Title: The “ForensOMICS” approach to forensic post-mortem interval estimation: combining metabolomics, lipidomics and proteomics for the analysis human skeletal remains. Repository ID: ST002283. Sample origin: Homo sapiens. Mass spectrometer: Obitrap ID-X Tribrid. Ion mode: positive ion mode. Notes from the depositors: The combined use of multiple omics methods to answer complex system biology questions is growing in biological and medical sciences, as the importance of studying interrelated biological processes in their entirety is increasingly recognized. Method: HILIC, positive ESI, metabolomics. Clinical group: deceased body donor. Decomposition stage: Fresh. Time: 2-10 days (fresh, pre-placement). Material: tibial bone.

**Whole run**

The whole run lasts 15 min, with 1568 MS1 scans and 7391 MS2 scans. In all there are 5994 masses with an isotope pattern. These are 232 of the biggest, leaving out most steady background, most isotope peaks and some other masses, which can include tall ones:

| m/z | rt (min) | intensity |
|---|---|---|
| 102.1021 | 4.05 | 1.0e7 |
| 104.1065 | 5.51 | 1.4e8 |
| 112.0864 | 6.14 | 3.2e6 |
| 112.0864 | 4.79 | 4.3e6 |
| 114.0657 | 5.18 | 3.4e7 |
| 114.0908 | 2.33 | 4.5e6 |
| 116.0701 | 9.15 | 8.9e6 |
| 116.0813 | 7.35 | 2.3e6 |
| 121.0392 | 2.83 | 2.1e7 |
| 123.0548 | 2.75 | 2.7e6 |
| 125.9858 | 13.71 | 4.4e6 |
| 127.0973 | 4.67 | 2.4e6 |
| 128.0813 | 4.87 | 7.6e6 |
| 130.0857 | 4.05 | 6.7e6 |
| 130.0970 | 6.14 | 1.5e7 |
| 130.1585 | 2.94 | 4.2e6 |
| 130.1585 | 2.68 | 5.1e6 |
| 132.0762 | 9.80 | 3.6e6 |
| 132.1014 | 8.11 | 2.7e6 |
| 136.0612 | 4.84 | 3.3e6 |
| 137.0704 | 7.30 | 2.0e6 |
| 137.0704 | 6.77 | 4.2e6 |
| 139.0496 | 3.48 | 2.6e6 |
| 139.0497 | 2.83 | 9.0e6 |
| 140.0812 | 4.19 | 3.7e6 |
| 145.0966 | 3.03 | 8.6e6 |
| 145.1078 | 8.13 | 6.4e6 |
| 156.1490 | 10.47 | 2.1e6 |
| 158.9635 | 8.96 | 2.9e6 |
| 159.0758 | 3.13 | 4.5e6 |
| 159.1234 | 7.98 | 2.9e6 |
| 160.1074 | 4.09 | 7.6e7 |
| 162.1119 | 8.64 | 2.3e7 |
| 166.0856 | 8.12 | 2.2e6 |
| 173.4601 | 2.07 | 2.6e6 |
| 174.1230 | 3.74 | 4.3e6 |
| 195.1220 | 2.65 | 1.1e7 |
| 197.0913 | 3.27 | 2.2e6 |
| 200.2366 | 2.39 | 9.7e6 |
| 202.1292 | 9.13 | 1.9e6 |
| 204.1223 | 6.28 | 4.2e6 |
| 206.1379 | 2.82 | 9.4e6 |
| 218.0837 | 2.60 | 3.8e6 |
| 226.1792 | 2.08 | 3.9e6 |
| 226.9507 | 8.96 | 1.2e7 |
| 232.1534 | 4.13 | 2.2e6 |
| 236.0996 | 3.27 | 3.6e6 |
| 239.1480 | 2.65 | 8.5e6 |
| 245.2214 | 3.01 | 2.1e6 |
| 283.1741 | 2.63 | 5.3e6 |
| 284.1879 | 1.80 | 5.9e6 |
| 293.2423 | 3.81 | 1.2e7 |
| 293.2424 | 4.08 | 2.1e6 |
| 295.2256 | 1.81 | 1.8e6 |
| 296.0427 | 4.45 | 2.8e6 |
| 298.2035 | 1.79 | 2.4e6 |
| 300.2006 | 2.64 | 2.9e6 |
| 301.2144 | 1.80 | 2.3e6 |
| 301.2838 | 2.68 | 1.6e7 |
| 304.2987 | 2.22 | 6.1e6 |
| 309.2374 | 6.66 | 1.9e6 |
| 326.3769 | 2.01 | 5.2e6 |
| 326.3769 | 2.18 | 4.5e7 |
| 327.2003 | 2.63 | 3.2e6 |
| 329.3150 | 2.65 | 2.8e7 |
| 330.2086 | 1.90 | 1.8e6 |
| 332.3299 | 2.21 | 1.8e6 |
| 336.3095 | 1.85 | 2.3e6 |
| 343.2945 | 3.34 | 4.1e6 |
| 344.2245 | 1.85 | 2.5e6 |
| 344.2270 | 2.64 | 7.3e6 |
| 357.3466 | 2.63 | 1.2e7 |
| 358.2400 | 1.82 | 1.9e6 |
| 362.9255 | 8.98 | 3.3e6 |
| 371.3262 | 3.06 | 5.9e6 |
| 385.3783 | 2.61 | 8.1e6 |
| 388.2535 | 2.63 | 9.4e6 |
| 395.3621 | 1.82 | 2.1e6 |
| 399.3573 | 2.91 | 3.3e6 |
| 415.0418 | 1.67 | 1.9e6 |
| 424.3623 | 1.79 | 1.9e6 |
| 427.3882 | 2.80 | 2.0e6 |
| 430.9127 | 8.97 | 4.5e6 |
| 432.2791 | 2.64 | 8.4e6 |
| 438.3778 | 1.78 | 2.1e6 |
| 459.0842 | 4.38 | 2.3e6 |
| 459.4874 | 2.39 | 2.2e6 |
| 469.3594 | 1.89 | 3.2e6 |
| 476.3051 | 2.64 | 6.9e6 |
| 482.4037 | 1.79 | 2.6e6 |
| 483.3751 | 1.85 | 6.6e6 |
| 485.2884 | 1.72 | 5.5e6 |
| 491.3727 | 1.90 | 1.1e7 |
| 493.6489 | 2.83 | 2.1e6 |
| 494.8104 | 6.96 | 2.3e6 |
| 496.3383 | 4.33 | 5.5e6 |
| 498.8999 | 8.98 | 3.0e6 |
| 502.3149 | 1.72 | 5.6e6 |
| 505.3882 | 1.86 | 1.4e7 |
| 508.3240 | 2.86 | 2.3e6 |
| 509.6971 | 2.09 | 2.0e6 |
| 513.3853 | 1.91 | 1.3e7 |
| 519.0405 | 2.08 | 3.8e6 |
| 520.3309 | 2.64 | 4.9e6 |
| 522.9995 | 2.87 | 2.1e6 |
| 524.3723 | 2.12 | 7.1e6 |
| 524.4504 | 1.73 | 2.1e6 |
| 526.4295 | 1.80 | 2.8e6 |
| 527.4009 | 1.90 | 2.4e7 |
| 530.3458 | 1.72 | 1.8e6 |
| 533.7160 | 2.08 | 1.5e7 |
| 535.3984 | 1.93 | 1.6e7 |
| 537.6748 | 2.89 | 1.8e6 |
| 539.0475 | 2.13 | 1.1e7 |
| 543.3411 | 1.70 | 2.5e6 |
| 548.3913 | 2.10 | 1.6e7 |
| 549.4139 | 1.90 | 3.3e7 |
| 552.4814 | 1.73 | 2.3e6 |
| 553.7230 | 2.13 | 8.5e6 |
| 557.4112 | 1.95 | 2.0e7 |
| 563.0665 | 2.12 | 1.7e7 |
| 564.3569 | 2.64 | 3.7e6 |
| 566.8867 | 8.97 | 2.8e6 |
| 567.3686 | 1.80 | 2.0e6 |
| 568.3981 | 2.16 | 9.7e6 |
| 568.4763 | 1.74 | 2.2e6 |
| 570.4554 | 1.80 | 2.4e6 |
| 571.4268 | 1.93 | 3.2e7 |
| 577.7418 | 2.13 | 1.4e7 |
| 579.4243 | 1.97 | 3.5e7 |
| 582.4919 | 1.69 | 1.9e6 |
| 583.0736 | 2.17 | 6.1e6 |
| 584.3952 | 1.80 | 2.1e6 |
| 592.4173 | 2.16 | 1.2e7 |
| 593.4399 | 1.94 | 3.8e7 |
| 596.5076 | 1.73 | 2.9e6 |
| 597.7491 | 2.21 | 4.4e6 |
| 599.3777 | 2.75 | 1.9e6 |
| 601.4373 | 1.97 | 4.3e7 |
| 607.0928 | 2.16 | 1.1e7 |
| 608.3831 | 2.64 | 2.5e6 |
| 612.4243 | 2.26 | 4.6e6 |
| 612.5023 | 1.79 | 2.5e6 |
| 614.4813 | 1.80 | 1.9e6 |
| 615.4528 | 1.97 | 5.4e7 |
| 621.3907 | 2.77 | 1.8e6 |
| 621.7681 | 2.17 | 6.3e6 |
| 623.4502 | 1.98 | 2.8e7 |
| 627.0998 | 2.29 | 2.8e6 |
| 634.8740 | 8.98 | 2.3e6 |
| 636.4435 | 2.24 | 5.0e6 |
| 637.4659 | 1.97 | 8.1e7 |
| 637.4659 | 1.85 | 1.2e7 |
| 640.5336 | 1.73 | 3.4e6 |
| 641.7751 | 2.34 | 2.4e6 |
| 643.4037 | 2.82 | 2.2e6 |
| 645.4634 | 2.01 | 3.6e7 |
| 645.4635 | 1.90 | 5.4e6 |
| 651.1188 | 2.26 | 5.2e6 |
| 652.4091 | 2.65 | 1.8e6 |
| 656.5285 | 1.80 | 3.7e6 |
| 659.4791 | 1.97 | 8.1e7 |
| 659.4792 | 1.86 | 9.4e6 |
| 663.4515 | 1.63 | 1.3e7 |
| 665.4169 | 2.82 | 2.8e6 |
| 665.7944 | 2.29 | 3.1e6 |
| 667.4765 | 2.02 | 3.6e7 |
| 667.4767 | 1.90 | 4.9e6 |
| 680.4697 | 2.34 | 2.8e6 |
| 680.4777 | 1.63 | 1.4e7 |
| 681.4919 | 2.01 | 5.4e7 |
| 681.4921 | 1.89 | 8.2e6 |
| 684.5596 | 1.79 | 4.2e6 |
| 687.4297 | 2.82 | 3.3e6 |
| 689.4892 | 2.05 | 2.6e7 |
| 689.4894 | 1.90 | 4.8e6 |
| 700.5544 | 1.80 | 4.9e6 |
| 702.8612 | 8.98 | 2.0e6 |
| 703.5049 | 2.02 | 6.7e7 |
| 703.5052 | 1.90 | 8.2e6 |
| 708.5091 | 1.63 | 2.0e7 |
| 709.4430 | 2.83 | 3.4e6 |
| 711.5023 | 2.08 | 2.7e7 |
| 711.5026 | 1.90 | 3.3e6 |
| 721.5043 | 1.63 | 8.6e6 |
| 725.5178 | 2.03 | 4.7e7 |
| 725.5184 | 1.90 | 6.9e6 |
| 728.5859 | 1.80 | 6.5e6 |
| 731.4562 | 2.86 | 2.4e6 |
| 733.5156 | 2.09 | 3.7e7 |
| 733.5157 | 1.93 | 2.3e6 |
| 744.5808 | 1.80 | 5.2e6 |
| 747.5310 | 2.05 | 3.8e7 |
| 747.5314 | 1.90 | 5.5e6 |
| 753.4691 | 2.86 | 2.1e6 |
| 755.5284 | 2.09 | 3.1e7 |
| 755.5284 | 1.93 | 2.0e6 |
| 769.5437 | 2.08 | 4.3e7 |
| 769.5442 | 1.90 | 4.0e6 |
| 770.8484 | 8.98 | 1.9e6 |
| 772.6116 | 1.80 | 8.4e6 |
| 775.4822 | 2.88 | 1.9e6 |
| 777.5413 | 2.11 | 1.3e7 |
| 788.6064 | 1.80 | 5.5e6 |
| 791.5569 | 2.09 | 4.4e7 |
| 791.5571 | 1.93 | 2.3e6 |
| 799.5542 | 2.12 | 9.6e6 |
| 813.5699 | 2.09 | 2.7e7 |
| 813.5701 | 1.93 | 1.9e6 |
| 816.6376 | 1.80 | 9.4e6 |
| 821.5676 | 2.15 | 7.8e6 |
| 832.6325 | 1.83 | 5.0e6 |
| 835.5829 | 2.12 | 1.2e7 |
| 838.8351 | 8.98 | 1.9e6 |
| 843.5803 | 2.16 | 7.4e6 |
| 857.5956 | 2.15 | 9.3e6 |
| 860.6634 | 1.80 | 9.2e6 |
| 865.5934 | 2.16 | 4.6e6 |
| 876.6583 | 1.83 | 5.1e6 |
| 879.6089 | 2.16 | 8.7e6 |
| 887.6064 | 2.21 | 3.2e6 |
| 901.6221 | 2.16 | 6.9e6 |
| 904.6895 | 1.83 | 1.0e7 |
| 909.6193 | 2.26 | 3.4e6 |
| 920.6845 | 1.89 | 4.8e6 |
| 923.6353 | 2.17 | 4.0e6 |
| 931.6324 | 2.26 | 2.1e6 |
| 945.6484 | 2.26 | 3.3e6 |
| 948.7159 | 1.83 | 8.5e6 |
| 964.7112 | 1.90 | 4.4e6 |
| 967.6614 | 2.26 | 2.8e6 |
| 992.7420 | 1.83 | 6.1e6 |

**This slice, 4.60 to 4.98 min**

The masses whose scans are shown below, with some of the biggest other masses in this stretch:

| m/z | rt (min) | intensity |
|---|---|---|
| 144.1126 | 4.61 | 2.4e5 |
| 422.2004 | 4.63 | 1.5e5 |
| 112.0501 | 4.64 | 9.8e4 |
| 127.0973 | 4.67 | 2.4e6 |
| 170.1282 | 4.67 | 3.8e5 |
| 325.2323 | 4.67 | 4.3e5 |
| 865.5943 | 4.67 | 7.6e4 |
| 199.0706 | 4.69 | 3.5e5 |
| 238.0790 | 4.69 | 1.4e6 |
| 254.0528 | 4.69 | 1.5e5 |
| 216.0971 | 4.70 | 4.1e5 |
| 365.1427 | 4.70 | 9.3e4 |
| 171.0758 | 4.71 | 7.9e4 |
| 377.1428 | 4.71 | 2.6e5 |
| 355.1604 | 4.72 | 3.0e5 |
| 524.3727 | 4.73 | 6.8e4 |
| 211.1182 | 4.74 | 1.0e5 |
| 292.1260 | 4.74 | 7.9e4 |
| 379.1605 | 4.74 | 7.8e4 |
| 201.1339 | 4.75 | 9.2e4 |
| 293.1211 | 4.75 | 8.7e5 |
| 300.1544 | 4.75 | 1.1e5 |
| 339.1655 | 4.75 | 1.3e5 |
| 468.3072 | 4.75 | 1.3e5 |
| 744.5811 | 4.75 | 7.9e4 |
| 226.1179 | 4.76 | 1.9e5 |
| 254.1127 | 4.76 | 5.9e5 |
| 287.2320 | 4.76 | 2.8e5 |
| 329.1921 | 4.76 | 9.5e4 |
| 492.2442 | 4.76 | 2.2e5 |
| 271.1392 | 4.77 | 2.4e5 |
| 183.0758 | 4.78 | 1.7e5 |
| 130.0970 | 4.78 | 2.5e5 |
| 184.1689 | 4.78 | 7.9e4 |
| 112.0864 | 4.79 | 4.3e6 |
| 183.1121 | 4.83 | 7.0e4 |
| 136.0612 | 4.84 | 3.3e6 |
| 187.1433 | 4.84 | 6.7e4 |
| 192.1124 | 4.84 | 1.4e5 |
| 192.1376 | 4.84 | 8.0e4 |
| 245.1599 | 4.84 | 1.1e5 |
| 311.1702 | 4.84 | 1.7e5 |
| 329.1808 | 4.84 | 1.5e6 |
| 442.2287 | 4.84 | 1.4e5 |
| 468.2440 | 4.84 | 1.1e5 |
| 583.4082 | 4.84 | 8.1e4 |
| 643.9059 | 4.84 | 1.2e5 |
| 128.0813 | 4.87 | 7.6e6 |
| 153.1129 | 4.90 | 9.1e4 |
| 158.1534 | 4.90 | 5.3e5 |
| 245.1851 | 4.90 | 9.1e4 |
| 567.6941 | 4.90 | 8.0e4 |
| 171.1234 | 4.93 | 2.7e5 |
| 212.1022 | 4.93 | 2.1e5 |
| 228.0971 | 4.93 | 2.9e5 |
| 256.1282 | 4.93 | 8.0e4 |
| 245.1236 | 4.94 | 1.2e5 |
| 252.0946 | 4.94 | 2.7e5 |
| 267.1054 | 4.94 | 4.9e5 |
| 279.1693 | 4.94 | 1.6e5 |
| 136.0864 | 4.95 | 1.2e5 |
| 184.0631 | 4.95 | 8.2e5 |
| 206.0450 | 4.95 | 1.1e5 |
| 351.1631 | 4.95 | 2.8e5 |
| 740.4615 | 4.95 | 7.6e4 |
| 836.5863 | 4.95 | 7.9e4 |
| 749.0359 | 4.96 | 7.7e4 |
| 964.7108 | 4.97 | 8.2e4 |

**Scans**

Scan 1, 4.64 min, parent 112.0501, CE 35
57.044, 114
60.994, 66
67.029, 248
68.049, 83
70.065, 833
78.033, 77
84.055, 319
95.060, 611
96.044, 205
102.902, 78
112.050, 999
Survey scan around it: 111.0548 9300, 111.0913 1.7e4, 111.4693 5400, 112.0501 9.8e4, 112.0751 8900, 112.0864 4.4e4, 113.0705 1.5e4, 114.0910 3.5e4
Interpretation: Best ion formula, uncertain: C4H6N3O+. The call may need more than this one scan.

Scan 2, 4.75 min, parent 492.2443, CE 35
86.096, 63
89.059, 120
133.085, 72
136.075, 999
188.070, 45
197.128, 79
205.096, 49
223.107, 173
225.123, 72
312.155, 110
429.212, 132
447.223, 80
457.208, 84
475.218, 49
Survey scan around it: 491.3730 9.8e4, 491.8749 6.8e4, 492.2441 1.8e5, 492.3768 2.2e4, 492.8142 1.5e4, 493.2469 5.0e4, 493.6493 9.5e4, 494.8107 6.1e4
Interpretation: Ion C23H34N5O7+, likely [M+H]+ of C23H33N5O7; structure open. Confidence 0.87.
Peak assignments: 86.096: C5H12N+ | 89.059: C4H9O2+ | 133.085: C6H13O3+ | 136.075: C8H10NO+ | 188.070: C11H10NO2+ | 197.128: C10H17N2O2+ | 205.096: C11H13N2O2+ | 223.107: C11H15N2O3+ | 225.123: C11H17N2O3+ | 312.155: C14H22N3O5+ | 429.212: C22H29N4O5+
Chance of each structure for C23H33N5O7 [M+H]+: CC(C)CC(NC(=O)C1CCC(=O)N1)C(=O)NC(CO)C(=O)NC(Cc1ccc(O)cc1)C(N)=O (in silico), p=0.14 | not listed, p=0.86

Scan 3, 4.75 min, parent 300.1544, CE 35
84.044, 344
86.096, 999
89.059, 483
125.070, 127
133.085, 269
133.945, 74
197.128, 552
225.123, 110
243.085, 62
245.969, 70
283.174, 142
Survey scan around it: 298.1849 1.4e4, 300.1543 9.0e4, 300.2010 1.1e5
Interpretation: Ion C13H22N3O5+, likely [M+H]+ of C13H21N3O5; structure open. Confidence 0.83. The spectrum may be mixed.
Peak assignments: 84.044: C4H6NO+ | 86.096: C5H12N+ | 89.059: C4H9O2+ | 125.070: C6H9N2O+ | 133.085: C6H13O3+ | 197.128: C10H17N2O2+ | 225.123: C11H17N2O3+

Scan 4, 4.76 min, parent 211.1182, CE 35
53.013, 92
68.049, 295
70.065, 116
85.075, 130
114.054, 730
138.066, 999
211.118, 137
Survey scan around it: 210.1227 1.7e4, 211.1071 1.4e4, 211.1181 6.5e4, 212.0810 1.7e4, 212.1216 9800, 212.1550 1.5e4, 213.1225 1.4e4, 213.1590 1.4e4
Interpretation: Best ion formula, uncertain: C9H15N4O2+. Confidence 0.76.
Peak assignments: 53.013: C2HN2+ | 68.049: C4H6N+ | 70.065: C4H8N+ | 85.075: C4H9N2+ | 114.054: C5H8NO2+ | 138.066: C6H8N3O+ | 211.118: precursor

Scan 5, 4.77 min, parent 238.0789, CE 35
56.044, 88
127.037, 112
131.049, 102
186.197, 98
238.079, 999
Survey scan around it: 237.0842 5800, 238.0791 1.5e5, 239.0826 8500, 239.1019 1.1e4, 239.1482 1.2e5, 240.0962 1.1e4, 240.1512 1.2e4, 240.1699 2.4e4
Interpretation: Best ion formula, uncertain: C8H13N3NaO4+. This ion alone may not settle the call.

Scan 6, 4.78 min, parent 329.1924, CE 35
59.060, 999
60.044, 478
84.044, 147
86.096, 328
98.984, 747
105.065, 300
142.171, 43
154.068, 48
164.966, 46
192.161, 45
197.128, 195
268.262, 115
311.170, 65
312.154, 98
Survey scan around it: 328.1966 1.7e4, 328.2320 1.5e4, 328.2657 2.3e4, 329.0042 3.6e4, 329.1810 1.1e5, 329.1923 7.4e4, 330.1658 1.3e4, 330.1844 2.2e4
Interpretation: No confident match or formula. The spectrum may be mixed.

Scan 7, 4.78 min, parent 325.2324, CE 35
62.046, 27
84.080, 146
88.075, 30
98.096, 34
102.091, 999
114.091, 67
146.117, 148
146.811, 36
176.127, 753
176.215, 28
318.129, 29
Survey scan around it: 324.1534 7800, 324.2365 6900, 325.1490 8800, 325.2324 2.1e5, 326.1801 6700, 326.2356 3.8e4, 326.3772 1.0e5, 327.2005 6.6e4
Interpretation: Tentative formulas, best first: C14H33N2O6+, score 0.27.

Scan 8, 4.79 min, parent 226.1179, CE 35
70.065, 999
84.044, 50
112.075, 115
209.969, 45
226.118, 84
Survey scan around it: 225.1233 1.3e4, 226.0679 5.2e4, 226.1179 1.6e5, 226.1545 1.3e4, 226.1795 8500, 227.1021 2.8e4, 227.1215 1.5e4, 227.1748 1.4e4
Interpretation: Best ion formula, uncertain: C10H16N3O3+. Confidence 0.84.
Peak assignments: 70.065: C4H8N+ | 84.044: C4H6NO+ | 112.075: C6H10NO+ | 226.118: precursor

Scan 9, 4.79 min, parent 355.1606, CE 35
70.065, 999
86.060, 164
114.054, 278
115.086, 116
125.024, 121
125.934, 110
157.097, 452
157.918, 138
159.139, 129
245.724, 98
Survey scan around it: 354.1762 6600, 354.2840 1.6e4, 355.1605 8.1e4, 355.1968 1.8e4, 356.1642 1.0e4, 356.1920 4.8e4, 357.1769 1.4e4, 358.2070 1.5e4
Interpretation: Unassigned.

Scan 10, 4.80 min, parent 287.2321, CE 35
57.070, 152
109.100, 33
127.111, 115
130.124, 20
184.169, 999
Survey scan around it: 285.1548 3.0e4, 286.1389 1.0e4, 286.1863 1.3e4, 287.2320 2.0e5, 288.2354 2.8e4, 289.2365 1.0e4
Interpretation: [M+H]+ of C15H30N2O3, probably carboxymethyl-dimethyl-[3-(octanoylamino)propyl]azanium, CCCCCCCC(=O)NCCC[N+](C)(C)CC(=O)[O-]. Confidence 0.72. Likely class: Carboxylic acids and derivatives.
Peak assignments: 57.070: C4H9+ from *CCCC | 127.111: C8H15O+ from *C(=O)CCCCCCC | 184.169: C11H22NO+ from *CCCNC(=O)CCCCCCC
Chance of each structure for C15H30N2O3 [M+H]+: carboxymethyl-dimethyl-[3-(octanoylamino)propyl]azanium, CCCCCCCC(=O)NCCC[N+](C)(C)CC(=O)[O-], p=0.72 | not listed, p=0.28

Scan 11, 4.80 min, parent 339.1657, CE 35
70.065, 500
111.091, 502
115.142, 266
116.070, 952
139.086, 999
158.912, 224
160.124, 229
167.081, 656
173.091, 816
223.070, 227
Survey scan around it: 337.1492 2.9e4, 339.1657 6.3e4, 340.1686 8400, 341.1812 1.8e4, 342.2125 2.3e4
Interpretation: Ion C15H23N4O5+, likely [M+H]+ of C15H22N4O5; structure open. Confidence 0.73.
Peak assignments: 70.065: C4H8N+ | 111.091: C6H11N2+ | 116.070: C5H10NO2+ | 139.086: C7H11N2O+ | 160.124: C12H16+• | 167.081: C8H11N2O2+ | 173.091: C7H13N2O3+ | 223.070: C10H11N2O4+

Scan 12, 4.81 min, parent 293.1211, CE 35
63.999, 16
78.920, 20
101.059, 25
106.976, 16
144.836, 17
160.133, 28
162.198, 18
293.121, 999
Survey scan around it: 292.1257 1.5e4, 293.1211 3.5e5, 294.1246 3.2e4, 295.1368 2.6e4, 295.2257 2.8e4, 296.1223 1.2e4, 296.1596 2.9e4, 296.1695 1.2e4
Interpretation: Best ion formula, uncertain: C11H18N4NaO4+. A better scan would help confirm this.

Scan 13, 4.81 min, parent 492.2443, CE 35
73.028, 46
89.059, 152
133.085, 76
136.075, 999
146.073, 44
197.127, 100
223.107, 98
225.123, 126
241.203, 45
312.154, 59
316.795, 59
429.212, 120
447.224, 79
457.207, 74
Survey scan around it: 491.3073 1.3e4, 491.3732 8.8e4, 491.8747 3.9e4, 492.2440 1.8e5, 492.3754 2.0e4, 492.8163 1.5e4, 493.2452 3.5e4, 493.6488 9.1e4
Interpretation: Best ion formula, uncertain: C23H34N5O7+. Confidence 0.63.
Peak assignments: 73.028: C3H5O2+ | 89.059: C4H9O2+ | 133.085: C6H13O3+ | 136.075: C8H10NO+ | 197.127: C10H17N2O2+ | 223.107: C11H15N2O3+ | 225.123: C11H17N2O3+ | 312.154: C14H22N3O5+ | 429.212: C22H29N4O5+ | 457.207: C23H29N4O6+

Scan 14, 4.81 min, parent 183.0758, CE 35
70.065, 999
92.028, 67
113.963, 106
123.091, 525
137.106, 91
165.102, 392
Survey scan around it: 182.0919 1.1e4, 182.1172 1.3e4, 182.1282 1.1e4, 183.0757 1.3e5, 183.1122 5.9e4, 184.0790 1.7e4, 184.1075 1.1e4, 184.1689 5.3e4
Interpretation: Ion C8H11N2O3+, likely [M+H]+ of C8H10N2O3; structure open. Confidence 0.84.
Peak assignments: 70.065: C4H8N+
Chance of each structure for C8H10N2O3 [M+H]+: 2-[(2S)-pyrrolidin-2-yl]-1,3-oxazole-4-carboxylic acid, O=C(O)c1coc(C2CCCN2)n1, p=0.25 | not listed, p=0.75

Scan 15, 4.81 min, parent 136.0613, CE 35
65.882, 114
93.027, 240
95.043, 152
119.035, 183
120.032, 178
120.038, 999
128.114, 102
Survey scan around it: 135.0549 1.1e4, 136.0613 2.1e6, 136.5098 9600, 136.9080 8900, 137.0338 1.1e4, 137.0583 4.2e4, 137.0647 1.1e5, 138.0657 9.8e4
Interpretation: Ion formula C5H6N5+; adduct and structure open. Some main peaks are unassigned, so the spectrum may be mixed.

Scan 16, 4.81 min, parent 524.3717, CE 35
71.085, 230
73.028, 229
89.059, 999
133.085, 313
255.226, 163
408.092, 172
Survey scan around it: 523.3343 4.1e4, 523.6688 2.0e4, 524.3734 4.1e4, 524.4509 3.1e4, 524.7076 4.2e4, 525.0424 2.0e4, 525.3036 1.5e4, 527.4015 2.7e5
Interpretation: Unassigned. The spectrum may be mixed.

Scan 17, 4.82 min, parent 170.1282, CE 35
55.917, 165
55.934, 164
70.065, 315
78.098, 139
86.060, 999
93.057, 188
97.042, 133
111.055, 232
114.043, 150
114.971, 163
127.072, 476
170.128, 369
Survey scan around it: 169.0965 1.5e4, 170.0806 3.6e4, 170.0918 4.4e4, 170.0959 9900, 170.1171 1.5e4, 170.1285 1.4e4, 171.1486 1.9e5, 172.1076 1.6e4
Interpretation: Ion formula C8H16N3O+; adduct and structure open. A better scan would help confirm this. Confidence 0.91. The spectrum may be mixed.
Peak assignments: 70.065: C4H8N+ | 86.060: C4H8NO+ | 93.057: C6H7N+• | 111.055: C5H7N2O+ | 170.128: precursor

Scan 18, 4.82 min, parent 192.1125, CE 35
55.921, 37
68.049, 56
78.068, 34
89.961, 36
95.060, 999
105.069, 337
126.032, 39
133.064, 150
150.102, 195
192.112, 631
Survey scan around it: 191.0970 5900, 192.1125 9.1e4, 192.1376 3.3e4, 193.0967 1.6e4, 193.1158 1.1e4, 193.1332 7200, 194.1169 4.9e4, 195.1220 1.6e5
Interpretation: Ion C10H14N3O+, likely [M+H]+ of C10H13N3O; structure open. Confidence 0.75.
Peak assignments: 68.049: C4H6N+ | 95.060: C5H7N2+ | 105.069: C8H9+ | 133.064: C9H9O+ | 150.102: C8H12N3+ | 192.112: precursor
Chance of each structure for C10H13N3O [M+H]+: N-[2-(1H-imidazol-5-yl)ethyl]pent-4-ynamide, C#CCCC(=O)NCCc1cnc[nH]1, p=0.34 | 3-[2-(1H-imidazol-5-yl)ethylamino]cyclopent-2-en-1-one, O=C1C=C(NCCc2cnc[nH]2)CC1, p=0.08 | not listed, p=0.58

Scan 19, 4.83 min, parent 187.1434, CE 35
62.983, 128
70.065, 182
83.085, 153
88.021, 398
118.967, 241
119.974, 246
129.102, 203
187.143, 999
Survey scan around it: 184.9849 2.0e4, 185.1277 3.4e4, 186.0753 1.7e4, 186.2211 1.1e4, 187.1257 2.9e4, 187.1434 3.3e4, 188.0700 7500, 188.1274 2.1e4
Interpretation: Ion C9H19N2O2+, likely [M+H]+ of C9H18N2O2; structure open.

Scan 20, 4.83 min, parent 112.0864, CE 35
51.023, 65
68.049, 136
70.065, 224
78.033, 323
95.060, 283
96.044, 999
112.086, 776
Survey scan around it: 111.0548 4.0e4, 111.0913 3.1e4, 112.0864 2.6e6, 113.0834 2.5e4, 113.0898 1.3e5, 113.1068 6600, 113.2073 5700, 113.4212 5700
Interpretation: Ion C5H10N3+, likely [M+H]+ of C5H9N3; structure open.

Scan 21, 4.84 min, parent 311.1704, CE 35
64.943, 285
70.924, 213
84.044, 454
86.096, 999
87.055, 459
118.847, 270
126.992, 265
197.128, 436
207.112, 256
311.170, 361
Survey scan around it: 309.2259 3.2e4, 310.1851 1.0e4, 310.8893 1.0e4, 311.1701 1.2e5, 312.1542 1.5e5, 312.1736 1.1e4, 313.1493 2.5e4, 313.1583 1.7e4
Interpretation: Ion formula C14H23N4O4+; adduct and structure open. A better scan would help confirm this. Confidence 0.97.
Peak assignments: 84.044: C4H6NO+ | 86.096: C5H12N+ | 87.055: C3H7N2O+ | 197.128: C10H17N2O2+ | 207.112: C11H15N2O2+ | 311.170: precursor

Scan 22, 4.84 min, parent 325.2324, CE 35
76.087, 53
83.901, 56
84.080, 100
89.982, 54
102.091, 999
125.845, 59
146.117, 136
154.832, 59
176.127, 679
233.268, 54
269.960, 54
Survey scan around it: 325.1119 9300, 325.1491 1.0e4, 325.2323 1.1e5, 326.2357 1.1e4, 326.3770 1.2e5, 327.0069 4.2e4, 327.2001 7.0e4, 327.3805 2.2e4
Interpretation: Tentative formulas, best first: C14H33N2O6+, score 0.09.

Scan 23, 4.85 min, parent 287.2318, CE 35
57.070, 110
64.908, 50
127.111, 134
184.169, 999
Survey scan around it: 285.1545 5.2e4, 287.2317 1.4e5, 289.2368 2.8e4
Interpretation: [M+H]+ of C15H30N2O3, probably carboxymethyl-dimethyl-[3-(octanoylamino)propyl]azanium, CCCCCCCC(=O)NCCC[N+](C)(C)CC(=O)[O-]. Confidence 0.72. Likely class: Carboxylic acids and derivatives.
Peak assignments: 57.070: C4H9+ from *CCCC | 127.111: C8H15O+ from *C(=O)CCCCCCC | 184.169: C11H22NO+ from *CCCNC(=O)CCCCCCC
Chance of each structure for C15H30N2O3 [M+H]+: carboxymethyl-dimethyl-[3-(octanoylamino)propyl]azanium, CCCCCCCC(=O)NCCC[N+](C)(C)CC(=O)[O-], p=0.72 | not listed, p=0.28

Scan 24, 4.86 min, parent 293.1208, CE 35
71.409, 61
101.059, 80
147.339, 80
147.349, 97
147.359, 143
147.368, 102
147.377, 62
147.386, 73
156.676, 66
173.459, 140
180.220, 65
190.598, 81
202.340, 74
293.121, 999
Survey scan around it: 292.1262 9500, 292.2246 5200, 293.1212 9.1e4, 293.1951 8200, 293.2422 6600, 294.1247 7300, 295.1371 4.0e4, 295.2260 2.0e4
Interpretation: Best ion formula, uncertain: C11H18N4NaO4+. A better scan would help confirm this.

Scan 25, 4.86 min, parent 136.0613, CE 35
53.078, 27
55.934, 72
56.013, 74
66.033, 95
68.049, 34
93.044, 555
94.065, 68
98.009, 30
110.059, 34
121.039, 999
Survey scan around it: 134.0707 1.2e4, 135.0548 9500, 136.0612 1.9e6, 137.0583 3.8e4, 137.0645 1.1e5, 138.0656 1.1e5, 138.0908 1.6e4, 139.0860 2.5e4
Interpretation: Ion formula C5H6N5+; adduct and structure open.

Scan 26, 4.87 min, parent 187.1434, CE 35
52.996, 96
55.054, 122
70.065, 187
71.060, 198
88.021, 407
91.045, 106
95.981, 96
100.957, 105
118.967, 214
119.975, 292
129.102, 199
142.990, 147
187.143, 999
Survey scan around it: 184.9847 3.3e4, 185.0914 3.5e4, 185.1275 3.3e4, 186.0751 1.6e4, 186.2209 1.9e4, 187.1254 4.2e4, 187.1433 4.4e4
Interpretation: Best ion formula, uncertain: C9H19N2O2+. A better scan would help confirm this.

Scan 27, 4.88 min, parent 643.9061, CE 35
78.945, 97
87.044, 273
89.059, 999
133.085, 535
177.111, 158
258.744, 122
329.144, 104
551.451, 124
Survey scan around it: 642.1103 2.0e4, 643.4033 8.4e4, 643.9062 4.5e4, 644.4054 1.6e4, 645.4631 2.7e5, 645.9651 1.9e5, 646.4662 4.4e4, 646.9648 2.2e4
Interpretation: No annotation. The spectrum may be mixed.

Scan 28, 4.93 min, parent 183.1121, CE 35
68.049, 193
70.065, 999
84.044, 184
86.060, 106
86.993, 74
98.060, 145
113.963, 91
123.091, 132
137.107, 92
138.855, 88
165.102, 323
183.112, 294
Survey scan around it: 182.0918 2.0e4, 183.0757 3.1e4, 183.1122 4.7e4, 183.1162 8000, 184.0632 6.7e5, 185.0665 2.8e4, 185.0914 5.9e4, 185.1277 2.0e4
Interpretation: Ion formula C9H15N2O2+; adduct and structure open. Confidence 0.95.
Peak assignments: 68.049: C4H6N+ | 70.065: C4H8N+ | 84.044: C4H6NO+ | 86.060: C4H8NO+ | 98.060: C5H8NO+ | 123.091: C7H11N2+ | 137.107: C8H13N2+ | 165.102: C9H13N2O+ | 183.112: precursor
Chance of each structure for C9H16N2O3 [M+H-H2O]+: NC(CCC(=O)O)C(=O)C1CCCN1 (in silico), p=0.10 | not listed, p=0.90

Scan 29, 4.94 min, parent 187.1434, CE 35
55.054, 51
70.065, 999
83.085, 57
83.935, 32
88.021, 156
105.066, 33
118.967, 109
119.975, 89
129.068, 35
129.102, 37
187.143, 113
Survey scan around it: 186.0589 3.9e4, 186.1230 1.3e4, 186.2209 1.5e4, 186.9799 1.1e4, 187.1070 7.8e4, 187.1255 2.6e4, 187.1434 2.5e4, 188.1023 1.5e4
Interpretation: Ion C9H19N2O2+, likely [M+H]+ of C9H18N2O2; structure open. Confidence 0.75. The spectrum may be mixed.
Peak assignments: 55.054: C4H7+ | 70.065: C4H8N+ | 83.085: C6H11+ | 187.143: precursor

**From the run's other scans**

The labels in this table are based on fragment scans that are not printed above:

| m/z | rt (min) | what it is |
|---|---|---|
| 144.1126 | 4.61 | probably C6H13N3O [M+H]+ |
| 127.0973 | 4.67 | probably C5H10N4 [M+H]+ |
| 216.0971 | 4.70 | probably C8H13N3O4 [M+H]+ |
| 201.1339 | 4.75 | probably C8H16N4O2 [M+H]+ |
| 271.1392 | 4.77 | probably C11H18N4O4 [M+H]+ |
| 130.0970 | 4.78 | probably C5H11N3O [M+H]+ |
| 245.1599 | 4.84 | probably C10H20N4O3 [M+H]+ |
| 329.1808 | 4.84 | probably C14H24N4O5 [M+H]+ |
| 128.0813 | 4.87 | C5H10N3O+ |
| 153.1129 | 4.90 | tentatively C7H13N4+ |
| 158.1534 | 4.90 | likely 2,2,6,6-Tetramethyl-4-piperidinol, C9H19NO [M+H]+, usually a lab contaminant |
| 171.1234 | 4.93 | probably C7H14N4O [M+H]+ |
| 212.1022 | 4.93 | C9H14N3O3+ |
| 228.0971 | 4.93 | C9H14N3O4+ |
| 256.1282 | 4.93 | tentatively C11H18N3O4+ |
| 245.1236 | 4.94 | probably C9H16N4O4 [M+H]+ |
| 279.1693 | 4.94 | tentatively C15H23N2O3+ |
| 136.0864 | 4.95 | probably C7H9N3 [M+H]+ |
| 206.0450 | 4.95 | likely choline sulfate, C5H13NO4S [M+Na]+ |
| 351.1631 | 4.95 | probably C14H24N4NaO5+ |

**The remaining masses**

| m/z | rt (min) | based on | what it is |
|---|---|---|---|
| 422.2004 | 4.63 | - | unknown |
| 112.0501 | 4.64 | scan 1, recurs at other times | tentatively C4H6N3O+ (perhaps background, or a peak's tail) |
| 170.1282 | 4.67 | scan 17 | probably C8H16N3O+ (the spectrum may be mixed) |
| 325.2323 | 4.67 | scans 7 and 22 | unknown |
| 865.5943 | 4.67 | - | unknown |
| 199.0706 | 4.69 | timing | probably [M+H-NH3]+ of the molecule that gives 216.0971 (C8H13N3O4) |
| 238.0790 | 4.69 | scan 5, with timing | probably [M+Na]+ of the molecule that gives 216.0971 (C8H13N3O4) |
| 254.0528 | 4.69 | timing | probably [M+K]+ of the molecule that gives 216.0971 (C8H13N3O4) |
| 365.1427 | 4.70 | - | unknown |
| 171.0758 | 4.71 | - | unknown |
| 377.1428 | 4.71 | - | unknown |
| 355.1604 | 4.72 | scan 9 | unknown |
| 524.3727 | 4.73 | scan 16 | unknown |
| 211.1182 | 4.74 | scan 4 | tentatively C9H15N4O2+ |
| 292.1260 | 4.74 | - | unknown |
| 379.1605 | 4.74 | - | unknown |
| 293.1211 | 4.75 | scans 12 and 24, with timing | probably [M+Na]+ of the molecule that gives 271.1392 (C11H18N4O4) |
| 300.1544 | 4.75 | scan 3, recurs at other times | probably C13H21N3O5 [M+H]+ (the spectrum may be mixed) (perhaps background, or a peak's tail) |
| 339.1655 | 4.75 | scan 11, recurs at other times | probably C15H22N4O5 [M+H]+ (perhaps background, or a peak's tail) |
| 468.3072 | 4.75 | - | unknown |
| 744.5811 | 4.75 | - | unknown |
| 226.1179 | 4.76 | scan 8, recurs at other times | tentatively C10H16N3O3+ (perhaps background, or a peak's tail) |
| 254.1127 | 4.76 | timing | probably [M+H-NH3]+ of the molecule that gives 271.1392 (C11H18N4O4) |
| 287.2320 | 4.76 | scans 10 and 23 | likely carboxymethyl-dimethyl-[3-(octanoylamino)propyl]azanium, C15H30N2O3 [M+H]+, usually a lab contaminant |
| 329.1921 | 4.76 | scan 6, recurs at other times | unknown (perhaps background, or a peak's tail) |
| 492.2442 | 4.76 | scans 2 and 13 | probably C23H33N5O7 [M+H]+ |
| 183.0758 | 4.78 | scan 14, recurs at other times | probably C8H10N2O3 [M+H]+ (perhaps background, or a peak's tail) |
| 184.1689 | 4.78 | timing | probably an in-source fragment of the molecule that gives 287.2320 (C15H30N2O3), usually a lab contaminant |
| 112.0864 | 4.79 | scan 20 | probably C5H9N3 [M+H]+ |
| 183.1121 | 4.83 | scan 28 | C9H15N2O2+ |
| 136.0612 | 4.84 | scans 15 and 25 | probably C5H6N5+ (the spectrum may be mixed) |
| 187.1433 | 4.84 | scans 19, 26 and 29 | probably C9H18N2O2 [M+H]+ |
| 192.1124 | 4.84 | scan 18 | probably C10H13N3O [M+H]+ |
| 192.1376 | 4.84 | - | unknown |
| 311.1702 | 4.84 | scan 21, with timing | probably [M+H-H2O]+ of the molecule that gives 329.1808 (C14H24N4O5) |
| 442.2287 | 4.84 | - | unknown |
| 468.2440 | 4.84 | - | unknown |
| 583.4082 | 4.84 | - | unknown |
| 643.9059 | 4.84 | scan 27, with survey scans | probably an isotope peak of 643.4041 |
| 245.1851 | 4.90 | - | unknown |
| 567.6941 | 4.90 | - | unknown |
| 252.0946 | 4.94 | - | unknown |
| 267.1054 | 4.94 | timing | probably [M+Na]+ of the molecule that gives 245.1236 (C9H16N4O4) |
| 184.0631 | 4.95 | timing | probably [M+H]+ of the molecule that gives 206.0450 (likely choline sulfate) |
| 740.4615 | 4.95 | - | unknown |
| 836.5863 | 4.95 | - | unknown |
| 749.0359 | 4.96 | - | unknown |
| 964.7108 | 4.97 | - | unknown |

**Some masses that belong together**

- At 4.70 min, 4 masses probably come from one molecule, C8H13N3O4: 216.0971 [M+H]+, 238.0790 [M+Na]+, 254.0528 [M+K]+ and 199.0706 [M+H-NH3]+.
- At 4.76 min, 2 masses probably come from one molecule, likely carboxymethyl-dimethyl-[3-(octanoylamino)propyl]azanium (C15H30N2O3), usually a lab contaminant: 287.2320 [M+H]+ and 184.1689 fragment.
- At 4.77 min, 3 masses probably come from one molecule, C11H18N4O4: 271.1392 [M+H]+, 293.1211 [M+Na]+ and 254.1127 [M+H-NH3]+.
- At 4.84 min, 2 masses probably come from one molecule, C14H24N4O5: 329.1808 [M+H]+ and 311.1702 [M+H-H2O]+.
- At 4.94 min, 2 masses probably come from one molecule, C9H16N4O4: 245.1236 [M+H]+ and 267.1054 [M+Na]+.
- At 4.95 min, 2 masses probably come from one molecule, likely choline sulfate (C5H13NO4S): 206.0450 [M+Na]+ and 184.0631 [M+H]+.